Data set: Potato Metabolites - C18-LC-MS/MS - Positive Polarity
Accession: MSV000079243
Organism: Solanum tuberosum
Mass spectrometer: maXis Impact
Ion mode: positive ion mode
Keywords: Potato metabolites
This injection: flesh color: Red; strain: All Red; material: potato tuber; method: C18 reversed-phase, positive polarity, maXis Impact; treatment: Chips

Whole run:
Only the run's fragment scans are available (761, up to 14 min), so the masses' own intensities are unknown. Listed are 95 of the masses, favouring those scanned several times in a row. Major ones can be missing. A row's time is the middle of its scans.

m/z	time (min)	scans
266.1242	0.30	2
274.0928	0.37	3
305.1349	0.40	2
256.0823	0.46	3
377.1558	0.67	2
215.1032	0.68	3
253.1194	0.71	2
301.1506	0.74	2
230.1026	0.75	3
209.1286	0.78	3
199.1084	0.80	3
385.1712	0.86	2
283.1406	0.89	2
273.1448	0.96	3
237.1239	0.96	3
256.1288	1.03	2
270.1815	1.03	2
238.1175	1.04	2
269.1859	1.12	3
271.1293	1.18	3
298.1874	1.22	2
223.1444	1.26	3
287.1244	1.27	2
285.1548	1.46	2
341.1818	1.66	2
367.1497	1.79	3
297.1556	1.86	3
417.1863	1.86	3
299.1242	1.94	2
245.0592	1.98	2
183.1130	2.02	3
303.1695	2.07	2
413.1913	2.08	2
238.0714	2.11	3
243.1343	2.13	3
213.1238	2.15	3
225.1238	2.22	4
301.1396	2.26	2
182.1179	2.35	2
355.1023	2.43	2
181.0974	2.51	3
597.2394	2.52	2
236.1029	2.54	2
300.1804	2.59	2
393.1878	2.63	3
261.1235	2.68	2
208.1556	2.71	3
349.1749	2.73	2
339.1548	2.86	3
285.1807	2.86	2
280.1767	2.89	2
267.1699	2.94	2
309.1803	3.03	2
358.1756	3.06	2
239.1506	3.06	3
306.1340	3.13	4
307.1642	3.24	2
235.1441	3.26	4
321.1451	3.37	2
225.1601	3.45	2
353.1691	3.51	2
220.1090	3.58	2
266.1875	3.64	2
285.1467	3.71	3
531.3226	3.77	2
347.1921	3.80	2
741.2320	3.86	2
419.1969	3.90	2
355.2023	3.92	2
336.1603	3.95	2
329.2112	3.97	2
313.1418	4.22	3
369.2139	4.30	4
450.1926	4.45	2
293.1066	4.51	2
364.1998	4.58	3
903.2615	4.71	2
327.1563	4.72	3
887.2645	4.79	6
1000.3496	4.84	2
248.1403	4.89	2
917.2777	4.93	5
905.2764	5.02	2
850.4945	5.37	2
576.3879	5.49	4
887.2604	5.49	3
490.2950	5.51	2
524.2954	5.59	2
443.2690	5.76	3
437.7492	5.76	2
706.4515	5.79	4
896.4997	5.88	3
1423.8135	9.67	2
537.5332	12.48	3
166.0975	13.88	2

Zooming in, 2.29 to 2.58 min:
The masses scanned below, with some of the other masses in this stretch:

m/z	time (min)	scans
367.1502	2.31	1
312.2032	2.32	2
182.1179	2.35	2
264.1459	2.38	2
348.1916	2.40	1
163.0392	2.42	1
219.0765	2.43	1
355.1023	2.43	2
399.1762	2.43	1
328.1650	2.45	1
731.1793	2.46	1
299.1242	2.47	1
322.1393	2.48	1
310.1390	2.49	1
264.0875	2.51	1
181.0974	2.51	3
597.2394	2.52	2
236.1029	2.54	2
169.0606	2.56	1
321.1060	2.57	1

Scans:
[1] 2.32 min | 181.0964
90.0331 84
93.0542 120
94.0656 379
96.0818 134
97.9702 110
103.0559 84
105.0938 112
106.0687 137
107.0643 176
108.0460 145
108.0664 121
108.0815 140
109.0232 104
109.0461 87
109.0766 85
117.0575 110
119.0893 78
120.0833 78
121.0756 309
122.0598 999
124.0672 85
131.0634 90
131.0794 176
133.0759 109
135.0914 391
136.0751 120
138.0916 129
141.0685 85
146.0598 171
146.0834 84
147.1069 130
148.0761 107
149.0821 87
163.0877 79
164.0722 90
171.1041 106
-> The ion is C9H13N2O2+. Estimated probability 1.00.
Peak formulas, by exact mass:
  163.0877 C9H11N2O+ (H2O lost)
  146.0598 C9H8NO+ (H2O + NH3 lost)
  138.0916 C8H12NO+ (HNCO lost)
  136.0751 C8H10NO+ (CH3NO lost)
  135.0914 C8H11N2+ (CH2O2 lost)
  133.0759 C8H9N2+ (CH4O2 lost)
  122.0598 C7H8NO+ (C2H5NO lost)
  121.0756 C7H9N2+ (C2H4O2 lost)
  117.0575 C8H7N+•
  109.0766 C6H9N2+ (C3H4O2 lost)
  108.0815 C7H10N+ (C2H3NO2 lost)
  96.0818 C6H10N+ (C3H3NO2 lost)
  94.0656 C6H8N+ (C3H5NO2 lost)
  90.0331 C6H4N+ (C3H9NO2 lost)

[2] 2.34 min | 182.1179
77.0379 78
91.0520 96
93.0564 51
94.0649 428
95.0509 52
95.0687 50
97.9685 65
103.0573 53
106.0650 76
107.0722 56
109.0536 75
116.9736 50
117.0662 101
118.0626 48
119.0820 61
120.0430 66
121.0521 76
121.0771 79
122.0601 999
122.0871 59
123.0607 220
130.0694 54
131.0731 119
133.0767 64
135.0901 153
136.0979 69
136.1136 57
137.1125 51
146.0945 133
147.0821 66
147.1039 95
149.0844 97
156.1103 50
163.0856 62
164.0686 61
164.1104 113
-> Ion formula probably C10H16NO2+. The call may need more than this one scan. Estimated probability 0.73.
Peak formulas, by exact mass:
  131.0731 C9H9N+•
  122.0601 C7H8NO+ (C3H8O lost)
  106.0650 C7H8N+ (C3H8O2 lost)
  94.0649 C6H8N+ (C4H8O2 lost)
  77.0379 C6H5+ (C4H11NO2 lost)

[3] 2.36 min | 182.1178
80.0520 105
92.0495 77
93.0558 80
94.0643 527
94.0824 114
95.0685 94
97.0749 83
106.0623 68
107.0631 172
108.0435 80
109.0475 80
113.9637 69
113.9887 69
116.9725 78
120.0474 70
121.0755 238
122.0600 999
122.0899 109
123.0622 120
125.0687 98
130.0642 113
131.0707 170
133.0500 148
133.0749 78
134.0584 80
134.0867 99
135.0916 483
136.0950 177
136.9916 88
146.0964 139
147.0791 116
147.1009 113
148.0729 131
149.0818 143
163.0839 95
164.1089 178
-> Ion formula probably C10H16NO2+. The call may need more than this one scan. Much of the strong signal is not assigned to this ion.

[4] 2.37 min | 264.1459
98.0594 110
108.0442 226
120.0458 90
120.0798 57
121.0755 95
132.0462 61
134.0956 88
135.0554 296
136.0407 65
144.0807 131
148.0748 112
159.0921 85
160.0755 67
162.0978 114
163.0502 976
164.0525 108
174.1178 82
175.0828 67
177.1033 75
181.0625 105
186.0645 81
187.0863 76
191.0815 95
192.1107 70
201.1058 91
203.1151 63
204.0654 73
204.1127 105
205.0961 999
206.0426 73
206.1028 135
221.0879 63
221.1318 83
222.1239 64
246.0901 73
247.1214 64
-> Ion formula probably C12H18N5O2+. Estimated probability 0.66.
Peak formulas, by exact mass:
  222.1239 C11H16N3O2+ (CH2N2 lost)
  206.1028 C9H12N5O+ (C3H6O lost)
  205.0961 C11H13N2O2+ (CH5N3 lost)
  204.1127 C11H14N3O+ (CH4N2O lost)
  191.0815 C10H11N2O2+ (C2H7N3 lost)
  187.0863 C11H11N2O+ (CH7N3O lost)
  181.0625 C11H7N3+•
  177.1033 C10H13N2O+ (C2H5N3O lost)
  163.0502 C8H7N2O2+ (C4H11N3 lost)
  160.0755 C10H10NO+ (C2H8N4O lost)
  159.0921 C10H11N2+ (C2H7N3O2 lost)
  148.0748 C9H10NO+ (C3H8N4O lost)
  144.0807 C10H10N+ (C2H8N4O2 lost)
  135.0554 C7H7N2O+ (C5H11N3O lost)
  134.0956 C9H12N+ (C3H6N4O2 lost)
  121.0755 C7H9N2+ (C5H9N3O2 lost)
  120.0798 C8H10N+ (C4H8N4O2 lost)
  108.0442 C6H6NO+ (C6H12N4O lost)
  98.0594 C5H8NO+ (C7H10N4O lost)

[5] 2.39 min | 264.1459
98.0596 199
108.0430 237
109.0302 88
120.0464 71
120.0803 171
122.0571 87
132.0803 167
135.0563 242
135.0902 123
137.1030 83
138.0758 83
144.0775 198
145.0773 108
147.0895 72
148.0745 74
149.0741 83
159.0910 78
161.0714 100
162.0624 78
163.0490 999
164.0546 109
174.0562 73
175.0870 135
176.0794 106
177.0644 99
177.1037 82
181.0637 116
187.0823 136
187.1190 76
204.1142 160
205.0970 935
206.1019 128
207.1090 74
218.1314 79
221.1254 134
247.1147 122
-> Ion formula probably C12H18N5O2+. Estimated probability 0.66.
Peak formulas, by exact mass:
  221.1254 C10H15N5O+•
  205.0970 C11H13N2O2+ (CH5N3 lost)
  204.1142 C11H14N3O+ (CH4N2O lost)
  187.1190 C7H15N4O2+ (C5H3N lost)
  181.0637 C11H7N3+•
  175.0870 C10H11N2O+ (C2H7N3O lost)
  161.0714 C9H9N2O+ (C3H9N3O lost)
  159.0910 C10H11N2+ (C2H7N3O2 lost)
  144.0775 C5H10N3O2+ (C7H8N2 lost)
  135.0563 C7H7N2O+ (C5H11N3O lost)
  132.0803 C9H10N+ (C3H8N4O2 lost)
  120.0803 C8H10N+ (C4H8N4O2 lost)
  108.0430 C4H4N4+•
  98.0596 C5H8NO+ (C7H10N4O lost)

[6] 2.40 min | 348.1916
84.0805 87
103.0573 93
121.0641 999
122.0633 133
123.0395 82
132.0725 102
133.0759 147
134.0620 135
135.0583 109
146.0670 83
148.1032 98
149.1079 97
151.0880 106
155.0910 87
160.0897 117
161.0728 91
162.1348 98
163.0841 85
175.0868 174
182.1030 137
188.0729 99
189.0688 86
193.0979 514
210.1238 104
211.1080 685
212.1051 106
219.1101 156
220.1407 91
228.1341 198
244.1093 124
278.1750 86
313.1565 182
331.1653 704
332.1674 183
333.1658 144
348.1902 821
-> Ion C18H26N3O4+, likely [M+H]+ of C18H25N3O4; structure open. Estimated probability 0.81.
Peak formulas, by exact mass:
  348.1902 C18H26N3O4+ precursor
  333.1658 C17H23N3O4+•
  331.1653 C18H23N2O4+ (NH3 lost)
  313.1565 C18H21N2O3+ (H2O + NH3 lost)
  278.1750 C16H24NO3+ (C2H2N2O lost)
  228.1341 C10H18N3O3+ (C8H8O lost)
  212.1051 C11H16O4+•
  211.1080 C10H15N2O3+ (C8H11NO lost)
  210.1238 C10H16N3O2+ (C8H10O2 lost)
  193.0979 C10H13N2O2+ (C8H13NO2 lost)
  189.0688 C15H9+
  175.0868 C10H11N2O+ (C8H15NO3 lost)
  149.1079 C9H13N2+ (C9H13NO4 lost)
  133.0759 C8H9N2+
  123.0395 C2H7N2O4+
  121.0641 C8H9O+
  84.0805 C5H10N+

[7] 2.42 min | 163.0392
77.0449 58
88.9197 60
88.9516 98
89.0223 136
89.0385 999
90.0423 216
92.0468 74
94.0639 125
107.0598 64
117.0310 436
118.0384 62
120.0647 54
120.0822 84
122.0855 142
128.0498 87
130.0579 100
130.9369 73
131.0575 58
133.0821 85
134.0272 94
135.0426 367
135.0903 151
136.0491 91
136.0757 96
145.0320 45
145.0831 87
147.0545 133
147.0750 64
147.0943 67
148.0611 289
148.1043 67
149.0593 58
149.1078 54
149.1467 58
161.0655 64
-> The ion is C9H7O3+.

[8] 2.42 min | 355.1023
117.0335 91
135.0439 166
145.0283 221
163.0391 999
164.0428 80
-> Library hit: Chlorogenic Acid; C16H18O9; [M+H]+; O=C(C=Cc1ccc(O)c(O)c1)OC1CC(O)(C(=O)O)CC(O)C1O. The isomer Cryptochlorogenic acid (O=C(C=Cc1ccc(O)c(O)c1)OC1C(O)CC(O)(C(=O)O)CC1O) fits about as well.
Peak formulas, by exact mass:
  163.0391 C9H7O3+ (C7H12O6 lost)
  145.0283 C9H5O2+
  135.0439 C8H7O2+
  117.0335 C8H5O+

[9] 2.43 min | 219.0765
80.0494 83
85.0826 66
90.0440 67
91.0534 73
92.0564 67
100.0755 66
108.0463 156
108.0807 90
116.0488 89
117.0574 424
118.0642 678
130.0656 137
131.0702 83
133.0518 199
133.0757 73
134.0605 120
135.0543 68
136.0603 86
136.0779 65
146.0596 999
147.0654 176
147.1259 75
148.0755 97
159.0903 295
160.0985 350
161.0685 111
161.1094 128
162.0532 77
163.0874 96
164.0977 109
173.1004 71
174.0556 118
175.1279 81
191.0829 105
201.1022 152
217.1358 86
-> Ion C11H11N2O3+, likely [M+H]+ of C11H10N2O3; structure open. Estimated probability 0.92.
Peak formulas, by exact mass:
  174.0556 C10H8NO2+ (CH3NO lost)
  163.0874 C9H11N2O+ (C2O2 lost)
  148.0755 C9H10NO+ (C2HNO2 lost)
  146.0596 C9H8NO+ (C2H3NO2 lost)
  135.0543 C7H7N2O+ (C4H4O2 lost)
  134.0605 C8H8NO+ (C3H3NO2 lost)
  133.0757 C8H9N2+ (C3H2O3 lost)
  133.0518 C8H7NO+•
  130.0656 C9H8N+ (C2H3NO3 lost)
  118.0642 C8H8N+ (C3H3NO3 lost)
  117.0574 C8H7N+•
  116.0488 C8H6N+ (C3H5NO3 lost)
  91.0534 C7H7+ (C4H4N2O3 lost)
  80.0494 C5H6N+ (C6H5NO3 lost)

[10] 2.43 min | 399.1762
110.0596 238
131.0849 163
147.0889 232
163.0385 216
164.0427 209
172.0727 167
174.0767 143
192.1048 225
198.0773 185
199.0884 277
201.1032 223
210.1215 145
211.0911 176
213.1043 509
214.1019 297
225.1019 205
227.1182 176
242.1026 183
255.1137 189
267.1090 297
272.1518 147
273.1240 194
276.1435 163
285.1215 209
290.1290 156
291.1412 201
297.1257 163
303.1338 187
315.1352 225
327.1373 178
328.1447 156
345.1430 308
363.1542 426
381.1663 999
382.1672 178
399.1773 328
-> Mass differences fit H2O to 381.1663, 2 H2O to 363.1542, 3 H2O to 345.1430.

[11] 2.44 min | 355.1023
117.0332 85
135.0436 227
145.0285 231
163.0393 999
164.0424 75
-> Putatively Chlorogenic Acid (C16H18O9, [M+H]+): O=C(C=Cc1ccc(O)c(O)c1)OC1CC(O)(C(=O)O)CC(O)C1O The spectrum does not separate it from Cryptochlorogenic acid (O=C(C=Cc1ccc(O)c(O)c1)OC1C(O)CC(O)(C(=O)O)CC1O).
Peak formulas, by exact mass:
  163.0393 C9H7O3+ (C7H12O6 lost)
  145.0285 C9H5O2+
  135.0436 C8H7O2+
  117.0332 C8H5O+

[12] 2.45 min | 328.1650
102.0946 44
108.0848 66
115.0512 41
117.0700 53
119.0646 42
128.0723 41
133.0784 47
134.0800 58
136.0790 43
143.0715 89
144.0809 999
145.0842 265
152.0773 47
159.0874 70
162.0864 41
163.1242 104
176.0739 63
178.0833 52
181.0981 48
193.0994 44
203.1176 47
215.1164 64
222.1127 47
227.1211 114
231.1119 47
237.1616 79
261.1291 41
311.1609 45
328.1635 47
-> Fragments with one fitting formula: 144.0809 C10H10N+, 134.0800 C5H12NO3+, 117.0700 C9H9+.

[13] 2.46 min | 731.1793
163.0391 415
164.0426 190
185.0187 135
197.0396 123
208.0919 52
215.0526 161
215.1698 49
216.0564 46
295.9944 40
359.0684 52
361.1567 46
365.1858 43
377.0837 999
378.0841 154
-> Comes out with scan 8, and together they fit one molecule, C16H18O9, as [M+H]+ there and [2M+Na]+ here. The ion is then C32H36NaO18+.
Peak formulas, by exact mass:
  365.1858 C25H26NaO+
  215.0526 C7H12NaO6+
  163.0391 C9H7O3+

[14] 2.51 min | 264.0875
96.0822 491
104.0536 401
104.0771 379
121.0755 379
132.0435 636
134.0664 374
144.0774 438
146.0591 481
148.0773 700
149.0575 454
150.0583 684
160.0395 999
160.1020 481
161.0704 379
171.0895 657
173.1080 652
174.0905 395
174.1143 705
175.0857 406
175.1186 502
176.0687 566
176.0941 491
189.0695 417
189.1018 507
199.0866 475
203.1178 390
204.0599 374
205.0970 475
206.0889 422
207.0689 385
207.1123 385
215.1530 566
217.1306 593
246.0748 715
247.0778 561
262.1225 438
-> Ion formula probably C13H14NO5+. Much of the strong signal is not assigned to this ion.

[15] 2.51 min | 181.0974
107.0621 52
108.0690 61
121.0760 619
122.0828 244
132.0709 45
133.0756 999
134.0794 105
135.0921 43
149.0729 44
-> The ion is C9H13N2O2+. Estimated probability 1.00.
Peak formulas, by exact mass:
  135.0921 C8H11N2+ (CH2O2 lost)
  133.0756 C8H9N2+ (CH4O2 lost)
  122.0828 C7H10N2+•
  121.0760 C7H9N2+ (C2H4O2 lost)

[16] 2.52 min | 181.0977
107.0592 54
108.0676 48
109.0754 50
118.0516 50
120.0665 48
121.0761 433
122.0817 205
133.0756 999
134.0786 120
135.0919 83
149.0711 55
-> The ion is C9H13N2O2+. Estimated probability 1.00.
Peak formulas, by exact mass:
  149.0711 C8H9N2O+ (CH4O lost)
  135.0919 C8H11N2+ (CH2O2 lost)
  133.0756 C8H9N2+ (CH4O2 lost)
  121.0761 C7H9N2+ (C2H4O2 lost)
  109.0754 C6H9N2+ (C3H4O2 lost)
  107.0592 C6H7N2+ (C3H6O2 lost)

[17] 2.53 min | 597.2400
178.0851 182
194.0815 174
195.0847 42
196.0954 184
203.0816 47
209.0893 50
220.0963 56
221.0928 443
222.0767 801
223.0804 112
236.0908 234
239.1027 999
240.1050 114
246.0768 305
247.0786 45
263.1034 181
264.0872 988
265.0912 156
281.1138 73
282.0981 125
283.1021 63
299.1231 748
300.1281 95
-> Ion formula probably C26H37N4O12+. Estimated probability 0.86.
Peak formulas, by exact mass:
  299.1231 C13H19N2O6+
  282.0981 C13H16NO6+
  281.1138 C13H17N2O5+
  264.0872 C13H14NO5+
  263.1034 C13H15N2O4+
  246.0768 C13H12NO4+
  239.1027 C11H15N2O4+
  236.0908 C12H14NO4+
  222.0767 C11H12NO4+
  221.0928 C11H13N2O3+
  220.0963 C12H14NO3+
  203.0816 C11H11N2O2+
  194.0815 C10H12NO3+

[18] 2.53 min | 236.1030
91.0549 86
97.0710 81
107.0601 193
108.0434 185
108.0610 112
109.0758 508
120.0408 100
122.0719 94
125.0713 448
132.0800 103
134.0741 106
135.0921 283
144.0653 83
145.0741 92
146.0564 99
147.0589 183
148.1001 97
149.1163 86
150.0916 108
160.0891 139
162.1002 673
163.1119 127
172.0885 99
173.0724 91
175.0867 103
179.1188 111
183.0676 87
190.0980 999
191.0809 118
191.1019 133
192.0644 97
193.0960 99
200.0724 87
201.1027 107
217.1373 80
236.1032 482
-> Ion C11H14N3O3+, likely [M+H]+ of C11H13N3O3; structure open. Estimated probability 0.78.
Peak formulas, by exact mass:
  236.1032 C11H14N3O3+ precursor
  193.0960 C10H13N2O2+ (HNCO lost)
  192.0644 C10H10NO3+ (CH4N2 lost)
  191.0809 C10H11N2O2+ (CH3NO lost)
  190.0980 C10H12N3O+ (CH2O2 lost)
  175.0867 C10H11N2O+ (CH3NO2 lost)
  150.0916 C9H12NO+ (C2H2N2O2 lost)
  146.0564 C4H8N3O3+ (C7H6 lost)
  144.0653 C6H10NO3+ (C5H4N2 lost)
  135.0921 C8H11N2+ (C3H3NO3 lost)
  132.0800 C9H10N+ (C2H4N2O3 lost)
  125.0713 C6H9N2O+ (C5H5NO2 lost)
  122.0719 C6H8N3+ (C5H6O3 lost)
  109.0758 C6H9N2+ (C5H5NO3 lost)
  108.0434 C6H6NO+ (C5H8N2O2 lost)
  107.0601 C6H7N2+ (C5H7NO3 lost)
  91.0549 C7H7+ (C4H7N3O3 lost)

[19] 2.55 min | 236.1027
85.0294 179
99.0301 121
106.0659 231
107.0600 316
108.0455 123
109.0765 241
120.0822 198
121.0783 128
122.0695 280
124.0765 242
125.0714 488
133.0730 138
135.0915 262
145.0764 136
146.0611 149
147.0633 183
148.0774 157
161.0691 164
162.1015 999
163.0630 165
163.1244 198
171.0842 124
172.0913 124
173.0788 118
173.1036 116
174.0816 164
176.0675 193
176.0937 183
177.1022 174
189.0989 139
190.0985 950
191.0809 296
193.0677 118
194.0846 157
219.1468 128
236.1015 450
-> Ion C11H14N3O3+, likely [M+H]+ of C11H13N3O3; structure open. Estimated probability 0.81.
Peak formulas, by exact mass:
  236.1015 C11H14N3O3+ precursor
  191.0809 C10H11N2O2+ (CH3NO lost)
  190.0985 C10H12N3O+ (CH2O2 lost)
  177.1022 C10H13N2O+ (CHNO2 lost)
  176.0937 C10H12N2O+•
  163.0630 C9H9NO2+•
  162.1015 C9H12N3+ (C2H2O3 lost)
  146.0611 C9H8NO+ (C2H6N2O2 lost)
  145.0764 C9H9N2+ (C2H5NO3 lost)
  135.0915 C8H11N2+ (C3H3NO3 lost)
  125.0714 C6H9N2O+ (C5H5NO2 lost)
  124.0765 C7H10NO+ (C4H4N2O2 lost)
  109.0765 C6H9N2+ (C5H5NO3 lost)
  108.0455 C6H6NO+ (C5H8N2O2 lost)
  107.0600 C6H7N2+ (C5H7NO3 lost)
  106.0659 C7H8N+ (C4H6N2O3 lost)
  85.0294 C4H5O2+ (C7H9N3O lost)

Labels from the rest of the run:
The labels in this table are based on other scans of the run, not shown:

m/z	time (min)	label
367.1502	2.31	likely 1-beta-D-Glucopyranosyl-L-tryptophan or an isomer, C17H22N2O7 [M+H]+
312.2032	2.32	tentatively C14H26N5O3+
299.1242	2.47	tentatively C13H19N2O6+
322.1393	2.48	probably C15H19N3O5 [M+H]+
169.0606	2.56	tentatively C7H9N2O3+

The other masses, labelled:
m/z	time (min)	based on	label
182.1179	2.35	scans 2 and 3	tentatively C10H16NO2+
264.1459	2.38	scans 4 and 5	tentatively C12H18N5O2+
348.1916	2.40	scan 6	probably C18H25N3O4 [M+H]+
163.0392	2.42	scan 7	probably C9H7O3+
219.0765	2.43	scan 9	probably C11H10N2O3 [M+H]+
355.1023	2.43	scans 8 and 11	putatively Chlorogenic Acid or an isomer, C16H18O9 [M+H]+
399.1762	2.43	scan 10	unknown
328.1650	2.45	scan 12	unknown
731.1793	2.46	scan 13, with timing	probably [2M+Na]+ of the molecule that gives 355.1023 (putatively Chlorogenic Acid or an isomer)
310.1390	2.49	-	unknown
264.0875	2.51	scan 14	tentatively C13H14NO5+ (the spectrum may be mixed)
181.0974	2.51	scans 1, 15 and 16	C9H13N2O2+
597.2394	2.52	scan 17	tentatively C26H37N4O12+
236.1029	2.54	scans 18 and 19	probably C11H13N3O3 [M+H]+
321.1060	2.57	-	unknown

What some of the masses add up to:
- At 2.43 min, 2 masses probably come from one molecule, putatively Chlorogenic Acid or an isomer (C16H18O9): 355.1023 [M+H]+ and 731.1793 [2M+Na]+.